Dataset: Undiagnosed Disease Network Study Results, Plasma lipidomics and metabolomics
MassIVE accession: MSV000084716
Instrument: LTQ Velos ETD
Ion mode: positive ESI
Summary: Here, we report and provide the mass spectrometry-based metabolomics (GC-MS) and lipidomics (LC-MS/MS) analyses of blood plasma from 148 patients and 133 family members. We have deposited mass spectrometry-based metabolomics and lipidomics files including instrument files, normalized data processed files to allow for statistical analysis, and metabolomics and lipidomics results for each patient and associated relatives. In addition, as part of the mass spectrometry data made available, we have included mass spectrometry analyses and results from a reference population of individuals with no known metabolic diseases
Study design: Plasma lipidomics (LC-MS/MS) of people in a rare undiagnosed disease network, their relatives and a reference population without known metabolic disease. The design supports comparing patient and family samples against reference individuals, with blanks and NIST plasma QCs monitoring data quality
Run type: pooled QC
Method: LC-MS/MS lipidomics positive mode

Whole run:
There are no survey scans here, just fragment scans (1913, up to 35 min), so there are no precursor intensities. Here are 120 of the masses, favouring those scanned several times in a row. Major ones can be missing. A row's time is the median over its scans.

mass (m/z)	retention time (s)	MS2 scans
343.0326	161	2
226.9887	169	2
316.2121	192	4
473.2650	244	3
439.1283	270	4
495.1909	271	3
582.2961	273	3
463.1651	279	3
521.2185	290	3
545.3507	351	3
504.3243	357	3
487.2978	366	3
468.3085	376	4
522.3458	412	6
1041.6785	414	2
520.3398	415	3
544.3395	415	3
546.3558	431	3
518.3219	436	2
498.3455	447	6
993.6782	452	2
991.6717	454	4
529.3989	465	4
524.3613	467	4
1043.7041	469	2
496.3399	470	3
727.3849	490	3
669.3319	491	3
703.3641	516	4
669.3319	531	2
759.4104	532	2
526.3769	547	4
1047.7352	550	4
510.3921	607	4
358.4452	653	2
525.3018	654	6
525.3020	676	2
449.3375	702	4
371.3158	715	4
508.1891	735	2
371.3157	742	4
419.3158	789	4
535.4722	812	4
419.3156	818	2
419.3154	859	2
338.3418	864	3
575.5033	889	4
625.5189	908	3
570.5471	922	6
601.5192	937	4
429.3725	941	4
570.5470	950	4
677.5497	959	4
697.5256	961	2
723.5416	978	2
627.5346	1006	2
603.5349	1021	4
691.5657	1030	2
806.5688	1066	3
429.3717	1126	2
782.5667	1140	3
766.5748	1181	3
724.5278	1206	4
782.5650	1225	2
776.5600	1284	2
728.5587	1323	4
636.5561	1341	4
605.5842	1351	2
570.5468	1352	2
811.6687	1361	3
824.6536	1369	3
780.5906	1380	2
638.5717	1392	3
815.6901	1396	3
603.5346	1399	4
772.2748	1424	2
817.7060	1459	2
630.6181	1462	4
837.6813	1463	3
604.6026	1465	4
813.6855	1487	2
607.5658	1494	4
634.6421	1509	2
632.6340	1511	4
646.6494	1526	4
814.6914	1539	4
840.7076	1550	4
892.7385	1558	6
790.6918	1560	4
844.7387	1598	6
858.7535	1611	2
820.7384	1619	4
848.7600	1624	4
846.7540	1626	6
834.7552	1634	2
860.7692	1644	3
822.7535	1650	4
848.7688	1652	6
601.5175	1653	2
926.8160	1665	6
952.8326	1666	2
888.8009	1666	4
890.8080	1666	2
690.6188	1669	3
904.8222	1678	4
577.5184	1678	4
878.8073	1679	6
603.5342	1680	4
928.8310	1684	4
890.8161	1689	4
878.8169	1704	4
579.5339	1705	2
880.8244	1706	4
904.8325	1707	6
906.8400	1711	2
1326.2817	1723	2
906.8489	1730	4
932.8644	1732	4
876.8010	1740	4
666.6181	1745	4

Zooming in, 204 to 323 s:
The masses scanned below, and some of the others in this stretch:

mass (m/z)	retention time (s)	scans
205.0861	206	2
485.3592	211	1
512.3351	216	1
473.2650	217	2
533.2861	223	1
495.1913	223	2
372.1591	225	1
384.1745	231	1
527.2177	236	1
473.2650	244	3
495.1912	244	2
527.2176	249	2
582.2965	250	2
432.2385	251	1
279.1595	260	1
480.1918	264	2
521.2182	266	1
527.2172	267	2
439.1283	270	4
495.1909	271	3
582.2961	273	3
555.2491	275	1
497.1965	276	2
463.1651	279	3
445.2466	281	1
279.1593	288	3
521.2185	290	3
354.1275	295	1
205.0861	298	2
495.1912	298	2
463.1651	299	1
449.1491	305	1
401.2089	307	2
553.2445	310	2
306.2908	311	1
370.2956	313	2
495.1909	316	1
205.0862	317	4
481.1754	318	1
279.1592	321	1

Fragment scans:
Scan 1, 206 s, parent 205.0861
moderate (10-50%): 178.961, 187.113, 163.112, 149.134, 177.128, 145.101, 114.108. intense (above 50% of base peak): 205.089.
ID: Tentative composition C12H13O3+. This scan alone may not settle the call.

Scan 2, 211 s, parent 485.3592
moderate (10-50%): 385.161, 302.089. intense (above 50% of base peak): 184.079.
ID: Tentative composition C26H49N2O6+. This scan alone may not settle the call. Much of the strong signal is not assigned to this ion.

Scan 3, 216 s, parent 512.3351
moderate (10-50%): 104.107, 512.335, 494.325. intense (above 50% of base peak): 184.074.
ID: A weak lead: LPC 16:0;O, C24H50NO8P, [M+H]+. Confidence 0.99.
Assigned peaks: m/z 104.107 C5H14NO+ | m/z 184.074 C5H15NO4P+ | m/z 494.325 C24H49NO7P+ (loss of H2O) | m/z 512.335 precursor

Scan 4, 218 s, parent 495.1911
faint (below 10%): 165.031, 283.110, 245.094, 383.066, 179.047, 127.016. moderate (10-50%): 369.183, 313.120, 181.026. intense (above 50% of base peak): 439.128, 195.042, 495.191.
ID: Precursor loses C4H8 to 439.128. Tentative formulas, best first: C21H37O9P2+, score 0.81. If right, neutral C21H36O9P2, [M+H]+. Assuming C21H37O9P2+: assigned product ions: 439.128 C17H29O9P2+, 383.066 C13H21O9P2+, 369.183 C19H30O5P+, 313.120 C15H22O5P+, 283.110 C14H20O4P+, 245.094 C11H18O4P+, 195.042 C6H12O5P+, 181.026 C5H10O5P+, 179.047 C6H12O4P+, 165.031 C5H10O4P+, 127.016 C2H8O4P+.

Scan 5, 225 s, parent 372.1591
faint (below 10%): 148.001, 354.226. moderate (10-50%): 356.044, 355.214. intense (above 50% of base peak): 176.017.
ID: Tentative composition C19H23ClN5O+. This scan alone may not settle the call. Much of the strong signal is not assigned to this ion.

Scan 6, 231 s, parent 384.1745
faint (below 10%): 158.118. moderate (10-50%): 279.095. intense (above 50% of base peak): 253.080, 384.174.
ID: [M+H]+ of C21H25N3O2S: Quetiapine, OCCOCCN1CCN(C2=Nc3ccccc3Sc3ccccc32)CC1. Confidence 0.93. Class: Benzothiazepines.
Assigned peaks: m/z 158.118 C8H16NO2+ | m/z 253.080 C15H13N2S+ (loss of C6H13NO2) | m/z 279.095 C17H15N2S+ (loss of C4H11NO2) | m/z 384.174 precursor
Structure candidates for C21H25N3O2S [M+H]+, most likely first: Quetiapine, OCCOCCN1CCN(C2=Nc3ccccc3Sc3ccccc32)CC1: 93% | other: 7%

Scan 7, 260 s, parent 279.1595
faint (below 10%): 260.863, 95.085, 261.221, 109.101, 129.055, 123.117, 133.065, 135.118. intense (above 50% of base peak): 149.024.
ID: Ion C16H23O4+, likely [M+H]+ of C16H22O4; structure open. Confidence 0.94. Class: Benzene and substituted derivatives.
Assigned peaks: m/z 95.085 C7H11+ (loss of C9H12O4) | m/z 109.101 C8H13+ (loss of C8H10O4) | m/z 123.117 C9H15+ (loss of C7H8O4) | m/z 129.055 C6H9O3+ (loss of C10H14O) | m/z 133.065 C9H9O+ (loss of C7H14O3) | m/z 135.118 C10H15+ (loss of C6H8O4) | m/z 149.024 C8H5O3+ (loss of C8H18O)

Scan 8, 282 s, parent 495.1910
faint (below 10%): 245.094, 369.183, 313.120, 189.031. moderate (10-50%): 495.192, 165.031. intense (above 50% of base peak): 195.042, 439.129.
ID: Precursor loses C4H8 to 439.129. Tentative formulas, best first: C21H37O9P2+, score 0.87. If right, neutral C21H36O9P2, [M+H]+. Assuming C21H37O9P2+: assigned product ions: 439.129 C17H29O9P2+, 369.183 C19H30O5P+, 313.120 C15H22O5P+, 245.094 C11H18O4P+, 195.042 C6H12O5P+, 189.031 C7H10O4P+, 165.031 C5H10O4P+.

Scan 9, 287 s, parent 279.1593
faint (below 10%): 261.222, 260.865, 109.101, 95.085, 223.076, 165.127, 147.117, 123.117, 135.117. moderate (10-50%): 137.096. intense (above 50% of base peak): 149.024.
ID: Ion C16H23O4+, likely [M+H]+ of C16H22O4; structure open. Confidence 0.92. Class: Benzene and substituted derivatives.
Assigned peaks: m/z 95.085 C7H11+ (loss of C9H12O4) | m/z 109.101 C8H13+ (loss of C8H10O4) | m/z 123.117 C9H15+ (loss of C7H8O4) | m/z 135.117 C10H15+ (loss of C6H8O4) | m/z 137.096 C9H13O+ (loss of C7H10O3) | m/z 147.117 C11H15+ (loss of C5H8O4) | m/z 149.024 C8H5O3+ (loss of C8H18O) | m/z 165.127 C11H17O+ (loss of C5H6O3)

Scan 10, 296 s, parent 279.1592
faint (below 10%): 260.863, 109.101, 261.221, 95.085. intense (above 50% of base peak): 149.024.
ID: [M+H]+ of C16H22O4; a weak lead is Dibutyl phthalate, CCCCOC(=O)c1ccccc1C(=O)OCCCC or something close to it. Confidence 0.50. Class: Benzene and substituted derivatives.
Assigned peaks: m/z 95.085 C7H11+ (loss of C9H12O4) | m/z 109.101 C8H13+ (loss of C8H10O4) | m/z 149.024 C8H5O3+ (loss of C8H18O)

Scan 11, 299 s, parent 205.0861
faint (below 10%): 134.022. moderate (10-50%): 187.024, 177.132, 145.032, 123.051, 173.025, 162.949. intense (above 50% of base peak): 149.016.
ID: Tentative composition C12H13O3+. This scan alone may not settle the call. Much of the strong signal is not assigned to this ion.

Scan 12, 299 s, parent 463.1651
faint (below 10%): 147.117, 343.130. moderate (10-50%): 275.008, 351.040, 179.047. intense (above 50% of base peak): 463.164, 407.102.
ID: Precursor loses C4H8 to 407.102. Low-mass fragments fit 147.117 C11H15+.

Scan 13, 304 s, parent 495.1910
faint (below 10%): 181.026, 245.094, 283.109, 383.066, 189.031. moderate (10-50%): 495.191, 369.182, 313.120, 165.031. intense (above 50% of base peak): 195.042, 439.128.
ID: Precursor loses C4H8 to 439.128. Tentative formulas, best first: C21H37O9P2+, score 0.86. If right, neutral C21H36O9P2, [M+H]+. Assuming C21H37O9P2+: assigned ions: 439.128 C17H29O9P2+, 383.066 C13H21O9P2+, 369.182 C19H30O5P+, 313.120 C15H22O5P+, 283.109 C14H20O4P+, 245.094 C11H18O4P+, 195.042 C6H12O5P+, 189.031 C7H10O4P+, 181.026 C5H10O5P+, 165.031 C5H10O4P+.

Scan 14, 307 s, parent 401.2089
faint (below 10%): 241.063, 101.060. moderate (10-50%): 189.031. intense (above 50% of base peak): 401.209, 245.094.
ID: Low-mass fragments fit 101.060 C5H9O2+. Tentative formulas, best first: C25H30NaO3+, score 0.18.

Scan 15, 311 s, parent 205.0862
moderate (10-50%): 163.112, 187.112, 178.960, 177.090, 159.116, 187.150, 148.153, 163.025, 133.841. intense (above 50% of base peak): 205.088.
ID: Tentative composition C12H13O3+. This scan alone may not settle the call.

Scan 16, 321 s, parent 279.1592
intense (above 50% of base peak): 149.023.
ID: Dibutyl phthalate, C16H22O4, [M+H]+, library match (level 2). SMILES CCCCOC(=O)c1ccccc1C(=O)OCCCC Stereochemistry is not determined. Compound class: Benzenoids / Benzene and substituted derivatives.
Assigned peaks: m/z 149.023 C8H5O3+ (loss of C8H18O)

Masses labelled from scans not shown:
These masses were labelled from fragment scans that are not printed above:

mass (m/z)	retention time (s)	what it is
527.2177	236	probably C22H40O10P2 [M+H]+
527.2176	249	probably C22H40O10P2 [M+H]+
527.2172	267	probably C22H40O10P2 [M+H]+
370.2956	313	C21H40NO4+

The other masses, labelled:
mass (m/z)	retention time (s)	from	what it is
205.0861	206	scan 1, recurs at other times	tentatively C12H13O3+ (perhaps background, or a peak's tail)
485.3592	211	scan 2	tentatively C26H49N2O6+ (the spectrum may be mixed)
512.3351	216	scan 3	tentatively LPC 16:0;O, C24H50NO8P [M+H]+
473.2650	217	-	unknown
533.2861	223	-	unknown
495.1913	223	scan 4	unknown
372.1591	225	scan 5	tentatively C19H23ClN5O+ (the spectrum may be mixed)
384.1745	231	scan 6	Quetiapine, C21H25N3O2S [M+H]+
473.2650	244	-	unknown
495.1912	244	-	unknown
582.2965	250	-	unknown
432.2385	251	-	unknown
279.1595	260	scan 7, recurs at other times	probably C16H22O4 [M+H]+ (perhaps background, or a peak's tail)
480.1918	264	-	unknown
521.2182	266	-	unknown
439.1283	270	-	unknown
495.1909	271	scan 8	unknown
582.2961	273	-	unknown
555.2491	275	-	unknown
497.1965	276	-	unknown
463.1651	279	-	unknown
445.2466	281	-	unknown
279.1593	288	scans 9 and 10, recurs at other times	tentatively Dibutyl phthalate or an isomer, C16H22O4 [M+H]+, usually a lab contaminant (perhaps background, or a peak's tail)
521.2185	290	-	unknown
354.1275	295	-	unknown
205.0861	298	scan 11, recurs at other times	tentatively C12H13O3+ (the spectrum may be mixed) (perhaps background, or a peak's tail)
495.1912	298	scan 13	unknown
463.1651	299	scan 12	unknown
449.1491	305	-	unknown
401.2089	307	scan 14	unknown
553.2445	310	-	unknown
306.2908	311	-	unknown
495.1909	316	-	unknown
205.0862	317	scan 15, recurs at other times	tentatively C12H13O3+ (perhaps background, or a peak's tail)
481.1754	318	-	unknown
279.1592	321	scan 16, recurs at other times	putatively Dibutyl phthalate or an isomer, C16H22O4 [M+H]+, usually a lab contaminant (perhaps background, or a peak's tail)